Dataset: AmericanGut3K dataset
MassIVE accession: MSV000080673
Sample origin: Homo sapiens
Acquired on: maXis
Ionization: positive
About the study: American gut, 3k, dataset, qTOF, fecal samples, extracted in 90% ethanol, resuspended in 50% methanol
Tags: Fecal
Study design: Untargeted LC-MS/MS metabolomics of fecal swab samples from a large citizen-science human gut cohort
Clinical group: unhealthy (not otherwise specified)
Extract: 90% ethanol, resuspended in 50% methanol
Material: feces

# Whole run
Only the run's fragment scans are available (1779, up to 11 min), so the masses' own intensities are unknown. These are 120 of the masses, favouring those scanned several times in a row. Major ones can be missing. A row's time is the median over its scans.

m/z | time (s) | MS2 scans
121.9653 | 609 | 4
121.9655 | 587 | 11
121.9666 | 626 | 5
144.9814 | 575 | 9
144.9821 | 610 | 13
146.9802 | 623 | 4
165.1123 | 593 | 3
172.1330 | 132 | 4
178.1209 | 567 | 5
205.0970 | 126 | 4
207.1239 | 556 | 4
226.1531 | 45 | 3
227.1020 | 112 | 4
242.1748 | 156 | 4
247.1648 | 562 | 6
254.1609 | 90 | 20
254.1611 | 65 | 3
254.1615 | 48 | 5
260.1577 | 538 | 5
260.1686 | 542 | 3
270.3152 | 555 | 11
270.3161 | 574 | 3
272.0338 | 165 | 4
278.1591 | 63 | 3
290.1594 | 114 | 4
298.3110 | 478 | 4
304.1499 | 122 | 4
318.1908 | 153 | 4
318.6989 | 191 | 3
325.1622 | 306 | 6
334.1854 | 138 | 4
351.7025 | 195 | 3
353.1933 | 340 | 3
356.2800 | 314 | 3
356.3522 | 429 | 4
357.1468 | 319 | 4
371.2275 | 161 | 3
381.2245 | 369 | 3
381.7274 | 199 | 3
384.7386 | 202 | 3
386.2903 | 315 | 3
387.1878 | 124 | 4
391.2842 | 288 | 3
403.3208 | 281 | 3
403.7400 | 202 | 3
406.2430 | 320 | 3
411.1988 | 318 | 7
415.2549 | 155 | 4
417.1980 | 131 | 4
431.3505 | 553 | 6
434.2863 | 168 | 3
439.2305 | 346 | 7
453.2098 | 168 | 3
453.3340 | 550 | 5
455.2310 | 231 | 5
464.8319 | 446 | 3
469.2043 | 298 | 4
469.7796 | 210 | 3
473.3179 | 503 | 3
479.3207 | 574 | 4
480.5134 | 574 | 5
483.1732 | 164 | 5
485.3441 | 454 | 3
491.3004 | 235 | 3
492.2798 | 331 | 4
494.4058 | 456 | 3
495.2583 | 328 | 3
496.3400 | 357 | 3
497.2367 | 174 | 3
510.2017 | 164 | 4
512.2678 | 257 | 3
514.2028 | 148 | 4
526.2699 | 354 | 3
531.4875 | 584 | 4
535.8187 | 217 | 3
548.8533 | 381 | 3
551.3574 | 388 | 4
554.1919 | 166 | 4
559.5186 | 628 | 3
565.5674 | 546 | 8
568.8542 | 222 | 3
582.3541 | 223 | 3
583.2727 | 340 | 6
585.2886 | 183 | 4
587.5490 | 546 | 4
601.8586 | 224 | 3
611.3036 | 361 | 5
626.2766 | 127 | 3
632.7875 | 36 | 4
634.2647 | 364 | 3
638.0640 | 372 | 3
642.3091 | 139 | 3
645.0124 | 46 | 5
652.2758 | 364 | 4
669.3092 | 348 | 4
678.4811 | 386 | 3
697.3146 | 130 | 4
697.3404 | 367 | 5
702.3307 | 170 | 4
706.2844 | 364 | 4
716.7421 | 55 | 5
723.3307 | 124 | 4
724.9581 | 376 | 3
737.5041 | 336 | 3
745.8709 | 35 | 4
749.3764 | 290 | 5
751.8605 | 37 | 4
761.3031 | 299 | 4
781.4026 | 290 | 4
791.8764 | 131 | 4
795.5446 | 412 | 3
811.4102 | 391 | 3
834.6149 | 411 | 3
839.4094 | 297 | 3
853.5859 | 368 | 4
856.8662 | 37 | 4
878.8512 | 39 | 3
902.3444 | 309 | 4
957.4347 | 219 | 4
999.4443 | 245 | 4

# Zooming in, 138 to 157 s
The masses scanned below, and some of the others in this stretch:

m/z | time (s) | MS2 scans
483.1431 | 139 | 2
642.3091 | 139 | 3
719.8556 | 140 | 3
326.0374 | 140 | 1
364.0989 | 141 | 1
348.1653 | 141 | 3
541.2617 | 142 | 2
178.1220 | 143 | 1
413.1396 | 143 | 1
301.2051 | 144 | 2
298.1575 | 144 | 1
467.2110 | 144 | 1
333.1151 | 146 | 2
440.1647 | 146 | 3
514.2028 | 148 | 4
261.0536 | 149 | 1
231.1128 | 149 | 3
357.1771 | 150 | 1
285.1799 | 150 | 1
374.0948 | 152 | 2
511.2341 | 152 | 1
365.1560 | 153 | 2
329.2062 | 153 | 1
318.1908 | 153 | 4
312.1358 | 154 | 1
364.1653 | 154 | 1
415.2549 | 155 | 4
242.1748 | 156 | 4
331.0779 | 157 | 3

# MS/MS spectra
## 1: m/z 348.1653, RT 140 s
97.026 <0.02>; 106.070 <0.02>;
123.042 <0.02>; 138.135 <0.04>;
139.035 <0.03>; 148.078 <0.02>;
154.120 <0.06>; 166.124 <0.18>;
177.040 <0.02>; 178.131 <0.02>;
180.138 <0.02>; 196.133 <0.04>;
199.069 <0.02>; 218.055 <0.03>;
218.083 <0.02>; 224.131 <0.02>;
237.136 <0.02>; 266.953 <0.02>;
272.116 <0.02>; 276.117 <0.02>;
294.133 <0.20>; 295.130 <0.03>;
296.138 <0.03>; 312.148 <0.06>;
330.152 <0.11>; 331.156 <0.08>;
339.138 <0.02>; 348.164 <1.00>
Best ion formula, uncertain: C15H26NO8+.

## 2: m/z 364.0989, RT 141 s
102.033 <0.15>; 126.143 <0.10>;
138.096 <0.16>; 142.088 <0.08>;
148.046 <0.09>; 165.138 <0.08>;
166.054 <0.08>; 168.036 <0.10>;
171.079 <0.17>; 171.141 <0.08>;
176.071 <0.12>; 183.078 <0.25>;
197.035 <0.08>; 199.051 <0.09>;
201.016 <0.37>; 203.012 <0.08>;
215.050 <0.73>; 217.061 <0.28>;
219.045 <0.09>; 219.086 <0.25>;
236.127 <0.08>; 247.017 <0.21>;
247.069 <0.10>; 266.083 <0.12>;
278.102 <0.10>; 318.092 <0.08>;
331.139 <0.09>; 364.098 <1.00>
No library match. No formula scored well. Mass differences fit CH2O2 to 318.092.

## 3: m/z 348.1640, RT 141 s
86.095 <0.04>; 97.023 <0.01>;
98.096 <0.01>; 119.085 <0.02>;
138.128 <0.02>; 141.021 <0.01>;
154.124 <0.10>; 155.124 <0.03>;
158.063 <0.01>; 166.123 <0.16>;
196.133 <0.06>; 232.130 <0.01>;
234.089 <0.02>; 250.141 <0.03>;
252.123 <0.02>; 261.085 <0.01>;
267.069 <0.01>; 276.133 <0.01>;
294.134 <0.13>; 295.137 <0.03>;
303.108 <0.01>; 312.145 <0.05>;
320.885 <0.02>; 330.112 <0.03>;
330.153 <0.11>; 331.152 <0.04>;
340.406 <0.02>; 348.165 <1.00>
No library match. No formula scored well. Mass differences fit H2O to 330.153. By mass alone: 119.085 C9H11+, 98.096 C6H12N+.

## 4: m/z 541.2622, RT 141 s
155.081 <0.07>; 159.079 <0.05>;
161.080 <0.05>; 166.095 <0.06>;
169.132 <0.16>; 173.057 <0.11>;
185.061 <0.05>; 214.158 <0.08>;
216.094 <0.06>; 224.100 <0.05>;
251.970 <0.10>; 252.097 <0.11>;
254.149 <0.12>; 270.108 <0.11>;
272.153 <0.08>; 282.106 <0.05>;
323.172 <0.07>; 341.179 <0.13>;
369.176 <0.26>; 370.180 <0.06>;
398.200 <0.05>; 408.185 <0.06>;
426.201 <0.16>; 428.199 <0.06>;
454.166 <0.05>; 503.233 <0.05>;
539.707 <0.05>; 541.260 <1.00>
Likely formula C23H36N6O9 ([M+H]+, ion C23H37N6O9+). Class: Polypeptides. This scan alone may not settle the call.
Peak assignments: 155.081 C7H11N2O2+; 159.079 C9H9N3+•; 161.080 C7H13O4+; 173.057 C7H5N6+; 214.158 C15H20N+; 252.097 C11H14N3O4+; 254.149 C12H20N3O3+; 270.108 C11H16N3O5+; 272.153 C16H20N2O2+•; 369.176 C16H25N4O6+ loss of C7H12N2O3; 408.185 C18H26N5O6+ loss of C5H11NO3; 428.199 C19H30N3O8+ loss of C4H7N3O; 454.166 C19H26N4O9+•; 541.260 C23H37N6O9+ precursor

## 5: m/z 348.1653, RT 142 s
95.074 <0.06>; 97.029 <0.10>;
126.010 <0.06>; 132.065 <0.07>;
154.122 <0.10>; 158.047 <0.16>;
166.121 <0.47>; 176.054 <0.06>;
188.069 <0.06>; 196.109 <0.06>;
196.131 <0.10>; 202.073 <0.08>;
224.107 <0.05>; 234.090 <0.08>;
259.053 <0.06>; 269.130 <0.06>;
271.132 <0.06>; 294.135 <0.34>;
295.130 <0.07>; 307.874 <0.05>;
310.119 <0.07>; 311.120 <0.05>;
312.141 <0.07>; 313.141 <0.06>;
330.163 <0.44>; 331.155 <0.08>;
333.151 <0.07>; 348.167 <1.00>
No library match. No formula scored well. By mass alone: 132.065 C5H10NO3+.

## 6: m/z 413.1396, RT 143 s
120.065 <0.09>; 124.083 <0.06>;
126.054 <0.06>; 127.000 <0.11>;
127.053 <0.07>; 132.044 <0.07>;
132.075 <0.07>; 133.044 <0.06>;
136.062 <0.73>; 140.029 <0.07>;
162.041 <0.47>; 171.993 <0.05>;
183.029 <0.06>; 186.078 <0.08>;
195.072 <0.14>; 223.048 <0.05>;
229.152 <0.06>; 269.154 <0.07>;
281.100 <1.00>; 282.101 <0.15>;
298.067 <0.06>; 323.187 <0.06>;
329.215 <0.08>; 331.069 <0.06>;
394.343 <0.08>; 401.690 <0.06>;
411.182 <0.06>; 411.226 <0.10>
[M+H]+ of C15H20N6O8; best candidate, uncertain: N6-Threonylcarbamoyladenosine, CC(O)C(NC(=O)Nc1ncnc2c1ncn2C1OC(CO)C(O)C1O)C(=O)O. Class: Purine nucleosides.
Peak assignments: 120.065 C4H10NO3+; 126.054 C6H8NO2+; 127.000 C3HN3O3+•; 132.044 C8H6NO+; 136.062 C5H6N5+; 162.041 C6H4N5O+; 186.078 C9H8N5+; 195.072 C4H11N4O5+; 298.067 C11H12N3O7+ loss of C4H9N3O
Possible structures for C15H20N6O8 [M+H]+ (probability): N6-Threonylcarbamoyladenosine, CC(O)C(NC(=O)Nc1ncnc2c1ncn2C1OC(CO)C(O)C1O)C(=O)O: 52%; not listed: 48%

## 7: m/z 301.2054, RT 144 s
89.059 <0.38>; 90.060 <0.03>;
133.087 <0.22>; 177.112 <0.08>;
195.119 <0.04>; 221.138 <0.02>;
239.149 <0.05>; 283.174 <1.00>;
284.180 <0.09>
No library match. No formula scored well. By mass alone: 89.059 C4H9O2+. Commonly read as 89.059 (polyethylene glycol unit), though other structures fit.

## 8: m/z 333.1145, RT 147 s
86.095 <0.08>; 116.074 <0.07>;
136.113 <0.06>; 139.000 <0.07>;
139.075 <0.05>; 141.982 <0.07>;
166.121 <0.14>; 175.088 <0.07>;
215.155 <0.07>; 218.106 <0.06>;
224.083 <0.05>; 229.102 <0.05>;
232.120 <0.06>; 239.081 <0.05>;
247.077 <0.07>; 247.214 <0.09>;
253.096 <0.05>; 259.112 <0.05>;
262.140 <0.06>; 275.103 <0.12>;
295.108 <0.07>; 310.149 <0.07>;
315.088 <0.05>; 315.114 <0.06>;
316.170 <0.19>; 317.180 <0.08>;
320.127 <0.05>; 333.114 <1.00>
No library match. No formula scored well. Mass differences fit C2H2O3 to 259.112. By mass alone: 86.095 C5H12N+. Commonly read as 86.095 (leucine or isoleucine immonium), though other structures fit.

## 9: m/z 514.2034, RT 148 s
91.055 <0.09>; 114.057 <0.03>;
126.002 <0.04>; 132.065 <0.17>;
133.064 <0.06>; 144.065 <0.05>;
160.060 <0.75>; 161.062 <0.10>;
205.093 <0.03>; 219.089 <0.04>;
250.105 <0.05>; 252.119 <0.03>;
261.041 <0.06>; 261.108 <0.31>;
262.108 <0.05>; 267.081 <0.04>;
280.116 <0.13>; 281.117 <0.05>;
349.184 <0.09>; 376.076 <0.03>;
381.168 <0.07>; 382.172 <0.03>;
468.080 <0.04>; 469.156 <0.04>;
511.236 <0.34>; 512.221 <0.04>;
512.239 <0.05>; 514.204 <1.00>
[M+H]+ of C22H31N3O11; best candidate, uncertain: O=C(O)CN(CCN(CC(=O)O)CC(=O)O)CCN(CC(=O)O)C(COCc1ccccc1)C(=O)O. Class: Carboxylic acids and derivatives.
Peak assignments: 132.065 C5H10NO3+; 133.064 C9H9O+; 144.065 C6H10NO3+; 160.060 C6H10NO4+; 250.105 C13H16NO4+; 252.119 C8H18N3O6+; 261.108 C10H17N2O6+; 280.116 C14H18NO5+; 349.184 C16H29O8+ loss of C6H3N3O3; 514.204 C22H32N3O11+ precursor
Possible structures for C22H31N3O11 [M+H]+ (probability): O=C(O)CN(CCN(CC(=O)O)CC(=O)O)CCN(CC(=O)O)C(COCc1ccccc1)C(=O)O: 68%; not listed: 32%

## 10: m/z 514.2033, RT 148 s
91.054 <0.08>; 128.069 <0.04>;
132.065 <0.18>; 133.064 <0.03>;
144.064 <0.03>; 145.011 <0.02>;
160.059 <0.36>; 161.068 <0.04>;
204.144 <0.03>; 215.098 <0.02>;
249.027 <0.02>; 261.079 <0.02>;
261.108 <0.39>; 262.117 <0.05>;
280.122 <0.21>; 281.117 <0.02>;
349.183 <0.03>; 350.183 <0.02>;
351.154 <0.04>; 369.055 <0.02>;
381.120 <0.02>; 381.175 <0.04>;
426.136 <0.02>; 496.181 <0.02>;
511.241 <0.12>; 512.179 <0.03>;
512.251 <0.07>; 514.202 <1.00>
[M+H]+ of C22H31N3O11; best candidate, uncertain: O=C(O)CN(CCN(CC(=O)O)CC(=O)O)CCN(CC(=O)O)C(COCc1ccccc1)C(=O)O.

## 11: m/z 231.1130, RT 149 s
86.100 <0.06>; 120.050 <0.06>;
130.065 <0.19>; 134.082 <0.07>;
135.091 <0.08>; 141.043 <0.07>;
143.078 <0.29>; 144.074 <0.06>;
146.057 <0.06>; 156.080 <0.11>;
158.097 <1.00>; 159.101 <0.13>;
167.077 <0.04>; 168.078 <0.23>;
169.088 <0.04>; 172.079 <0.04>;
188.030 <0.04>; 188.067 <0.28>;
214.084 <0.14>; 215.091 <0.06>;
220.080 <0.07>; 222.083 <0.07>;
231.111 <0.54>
Composition C13H15N2O2+; not identified further. This scan alone may not settle the call.

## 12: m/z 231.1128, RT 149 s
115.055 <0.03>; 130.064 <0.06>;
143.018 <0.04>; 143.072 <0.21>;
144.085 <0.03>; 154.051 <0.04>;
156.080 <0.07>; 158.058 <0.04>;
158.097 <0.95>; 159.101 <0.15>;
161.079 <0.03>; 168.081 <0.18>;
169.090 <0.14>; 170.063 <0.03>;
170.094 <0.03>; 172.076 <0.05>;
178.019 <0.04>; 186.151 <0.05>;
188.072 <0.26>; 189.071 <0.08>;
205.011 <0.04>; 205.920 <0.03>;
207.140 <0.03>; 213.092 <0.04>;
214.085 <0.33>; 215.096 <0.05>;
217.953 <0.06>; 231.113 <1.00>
[M+H]+ of C13H14N2O2, probably Tetrahydroharman-3-carboxylic acid, CC1NC(C(=O)O)Cc2c1[nH]c1ccccc21. Class: Harmala alkaloids.
Peak assignments: 130.064 C9H8N+ indolylmethyl (quinolinium); 143.072 C10H9N+•; 156.080 C11H10N+ loss of C2H5NO2; 158.097 C11H12N+ loss of C2H3NO2; 168.081 C12H10N+ loss of CH5NO2; 172.076 C11H10NO+ loss of C2H5NO; 214.085 C13H12NO2+ loss of NH3; 231.113 C13H15N2O2+ precursor
Possible structures for C13H14N2O2 [M+H]+ (probability): Tetrahydroharman-3-carboxylic acid, CC1NC(C(=O)O)Cc2c1[nH]c1ccccc21: 82%; not listed: 18%

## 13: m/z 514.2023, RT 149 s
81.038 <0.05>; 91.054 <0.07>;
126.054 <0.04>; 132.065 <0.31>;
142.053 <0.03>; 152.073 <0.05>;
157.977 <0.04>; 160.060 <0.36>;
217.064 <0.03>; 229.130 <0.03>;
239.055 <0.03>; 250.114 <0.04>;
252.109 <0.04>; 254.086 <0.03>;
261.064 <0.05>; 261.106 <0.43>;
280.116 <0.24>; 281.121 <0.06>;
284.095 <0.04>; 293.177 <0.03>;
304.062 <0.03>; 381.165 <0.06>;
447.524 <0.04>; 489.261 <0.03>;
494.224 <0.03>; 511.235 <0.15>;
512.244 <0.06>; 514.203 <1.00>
Likely formula C22H31N3O11 ([M+H]+, ion C22H32N3O11+). Class: Carboxylic acids and derivatives.
Peak assignments: 91.054 C7H7+; 132.065 C5H10NO3+; 160.060 C6H10NO4+; 217.064 C16H9O+; 239.055 C11H11O6+; 254.086 C8H16NO8+; 261.064 C16H9N2O2+; 261.106 C10H17N2O6+; 280.116 C14H18NO5+; 284.095 C9H18NO9+; 304.062 C6H14N3O11+; 381.165 C18H25N2O7+ loss of C4H7NO4; 514.203 C22H32N3O11+ precursor
Possible structures for C22H31N3O11 [M+H]+ (probability): O=C(O)CN(CCN(CC(=O)O)CC(=O)O)CCN(CC(=O)O)C(COCc1ccccc1)C(=O)O: 47%; O=C(O)CN(CCOC(C(=O)O)c1ccccc1)CCN(CCN(CC(=O)O)CC(=O)O)CC(=O)O: 7%; O=C(O)CN(CCN(CC(=O)O)CC(=O)O)CCN(CC(=O)O)C(CCOc1ccccc1)C(=O)O: 5%; O=C(O)CN(CCN(CCN(CC(=O)O)CC(=O)O)C(COCc1ccccc1)C(=O)O)CC(=O)O: 3%; not listed: 38%

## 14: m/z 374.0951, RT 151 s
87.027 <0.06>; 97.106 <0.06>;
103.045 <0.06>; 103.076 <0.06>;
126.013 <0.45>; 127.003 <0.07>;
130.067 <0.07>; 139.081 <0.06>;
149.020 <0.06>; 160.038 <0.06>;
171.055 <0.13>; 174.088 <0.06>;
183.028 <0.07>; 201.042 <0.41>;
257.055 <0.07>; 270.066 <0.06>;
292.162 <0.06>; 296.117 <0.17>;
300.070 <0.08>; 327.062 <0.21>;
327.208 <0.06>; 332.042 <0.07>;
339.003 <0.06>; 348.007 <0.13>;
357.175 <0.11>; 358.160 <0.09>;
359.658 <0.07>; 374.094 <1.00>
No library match. No formula scored well. By mass alone: 127.003 C5H3O4+, 103.076 C5H11O2+.

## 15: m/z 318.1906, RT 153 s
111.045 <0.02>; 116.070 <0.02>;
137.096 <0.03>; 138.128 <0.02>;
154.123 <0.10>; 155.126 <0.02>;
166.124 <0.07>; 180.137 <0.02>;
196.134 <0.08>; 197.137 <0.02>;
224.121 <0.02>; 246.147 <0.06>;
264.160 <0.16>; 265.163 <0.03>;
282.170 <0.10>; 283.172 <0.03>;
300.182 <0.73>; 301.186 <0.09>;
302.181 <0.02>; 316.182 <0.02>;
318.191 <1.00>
Likely formula C15H27NO6 ([M+H]+, ion C15H28NO6+).
Peak assignments: 154.123 C9H16NO+ loss of C6H12O5; 246.147 C15H20NO2+; 264.160 C15H22NO3+ loss of 3 H2O; 282.170 C15H24NO4+ loss of 2 H2O; 300.182 C15H26NO5+ loss of H2O; 318.191 C15H28NO6+ precursor

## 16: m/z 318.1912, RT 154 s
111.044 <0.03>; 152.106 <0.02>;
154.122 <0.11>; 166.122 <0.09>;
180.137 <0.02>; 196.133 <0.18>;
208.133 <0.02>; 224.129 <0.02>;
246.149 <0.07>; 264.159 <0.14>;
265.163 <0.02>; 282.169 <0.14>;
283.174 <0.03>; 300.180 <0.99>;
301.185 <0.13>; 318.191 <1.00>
Likely formula C15H27NO6 ([M+H]+, ion C15H28NO6+).
Peak assignments: 154.122 C9H16NO+ loss of C6H12O5; 166.122 C10H16NO+ loss of C5H12O5; 196.133 C11H18NO2+ loss of C4H10O4; 246.149 C15H20NO2+; 264.159 C15H22NO3+ loss of 3 H2O; 282.169 C15H24NO4+ loss of 2 H2O; 300.180 C15H26NO5+ loss of H2O; 318.191 C15H28NO6+ precursor

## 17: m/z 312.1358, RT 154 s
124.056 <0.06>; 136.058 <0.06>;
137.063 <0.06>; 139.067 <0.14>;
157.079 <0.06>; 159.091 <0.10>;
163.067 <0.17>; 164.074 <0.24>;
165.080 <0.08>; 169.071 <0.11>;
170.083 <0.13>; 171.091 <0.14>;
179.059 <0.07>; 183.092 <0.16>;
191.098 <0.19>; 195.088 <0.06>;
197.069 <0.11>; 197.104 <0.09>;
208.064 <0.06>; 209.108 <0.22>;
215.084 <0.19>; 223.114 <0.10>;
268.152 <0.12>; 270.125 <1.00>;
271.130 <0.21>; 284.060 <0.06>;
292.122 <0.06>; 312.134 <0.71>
[M+H]+ of C14H18FN3O4, probably CC(=O)NCC1CN(c2ccc(NCCO)c(F)c2)C(=O)O1.
Peak assignments: 124.056 C7H7FN+ loss of C7H12N2O4; 139.067 C7H8FN2+ loss of C7H11NO4; 164.074 C9H9FN2+•; 170.083 C5H13FNO4+ loss of C9H6N2; 171.091 C11H11N2+ loss of C3H8FNO4; 179.059 C12H7N2+; 183.092 C9H12FN2O+ loss of C5H7NO3; 191.098 C11H12FN2+ loss of C3H7NO4; 197.069 C9H11NO4+•; 209.108 C11H14FN2O+ loss of C3H5NO3; 215.084 C12H10FN3+•; 270.125 C12H17FN3O3+ loss of C2H2O; 312.134 C14H19FN3O4+ precursor
Possible structures for C14H18FN3O4 [M+H]+ (probability): CC(=O)NCC1CN(c2ccc(NCCO)c(F)c2)C(=O)O1: 71%; not listed: 29%

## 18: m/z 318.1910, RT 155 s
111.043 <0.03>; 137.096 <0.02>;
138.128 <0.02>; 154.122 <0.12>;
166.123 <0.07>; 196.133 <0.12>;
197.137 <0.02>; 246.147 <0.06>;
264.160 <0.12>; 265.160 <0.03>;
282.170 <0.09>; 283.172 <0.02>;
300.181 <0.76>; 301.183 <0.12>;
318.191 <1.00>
Likely formula C15H27NO6 ([M+H]+, ion C15H28NO6+).
Peak assignments: 111.043 C6H7O2+; 154.122 C9H16NO+ loss of C6H12O5; 166.123 C10H16NO+ loss of C5H12O5; 196.133 C11H18NO2+ loss of C4H10O4; 246.147 C15H20NO2+; 264.160 C15H22NO3+ loss of 3 H2O; 282.170 C15H24NO4+ loss of 2 H2O; 300.181 C15H26NO5+ loss of H2O; 318.191 C15H28NO6+ precursor

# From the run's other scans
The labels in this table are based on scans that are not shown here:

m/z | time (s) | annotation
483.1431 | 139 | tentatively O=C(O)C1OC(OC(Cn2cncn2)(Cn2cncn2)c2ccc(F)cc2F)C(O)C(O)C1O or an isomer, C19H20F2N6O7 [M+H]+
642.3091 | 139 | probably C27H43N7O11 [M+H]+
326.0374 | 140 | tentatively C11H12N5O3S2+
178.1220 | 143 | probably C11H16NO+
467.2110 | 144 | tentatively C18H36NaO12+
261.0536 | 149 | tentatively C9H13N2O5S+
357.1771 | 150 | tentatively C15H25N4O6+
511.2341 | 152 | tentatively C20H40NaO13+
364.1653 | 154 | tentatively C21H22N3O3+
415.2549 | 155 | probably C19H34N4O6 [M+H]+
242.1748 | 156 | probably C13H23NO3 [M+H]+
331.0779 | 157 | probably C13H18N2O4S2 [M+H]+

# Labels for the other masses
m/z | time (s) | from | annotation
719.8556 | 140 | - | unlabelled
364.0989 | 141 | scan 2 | unlabelled
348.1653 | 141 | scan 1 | tentatively C15H26NO8+
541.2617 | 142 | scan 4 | probably C23H36N6O9 [M+H]+
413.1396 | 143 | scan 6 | tentatively N6-Threonylcarbamoyladenosine, C15H20N6O8 [M+H]+
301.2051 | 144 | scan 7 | unlabelled
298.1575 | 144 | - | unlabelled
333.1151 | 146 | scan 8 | unlabelled
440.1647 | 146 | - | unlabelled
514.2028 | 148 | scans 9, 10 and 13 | tentatively O=C(O)CN(CCN(CC(=O)O)CC(=O)O)CCN(CC(=O)O)C(COCc1ccccc1)C(=O)O, C22H31N3O11 [M+H]+
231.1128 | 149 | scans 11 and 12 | likely Tetrahydroharman-3-carboxylic acid, C13H14N2O2 [M+H]+
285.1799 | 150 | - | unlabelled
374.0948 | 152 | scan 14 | unlabelled
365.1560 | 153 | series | probably an ethoxylated polymer, in a series 44.026 Da apart in neutral mass
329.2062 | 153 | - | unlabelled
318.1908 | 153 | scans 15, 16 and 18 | probably C15H27NO6 [M+H]+
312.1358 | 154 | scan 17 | likely CC(=O)NCC1CN(c2ccc(NCCO)c(F)c2)C(=O)O1, C14H18FN3O4 [M+H]+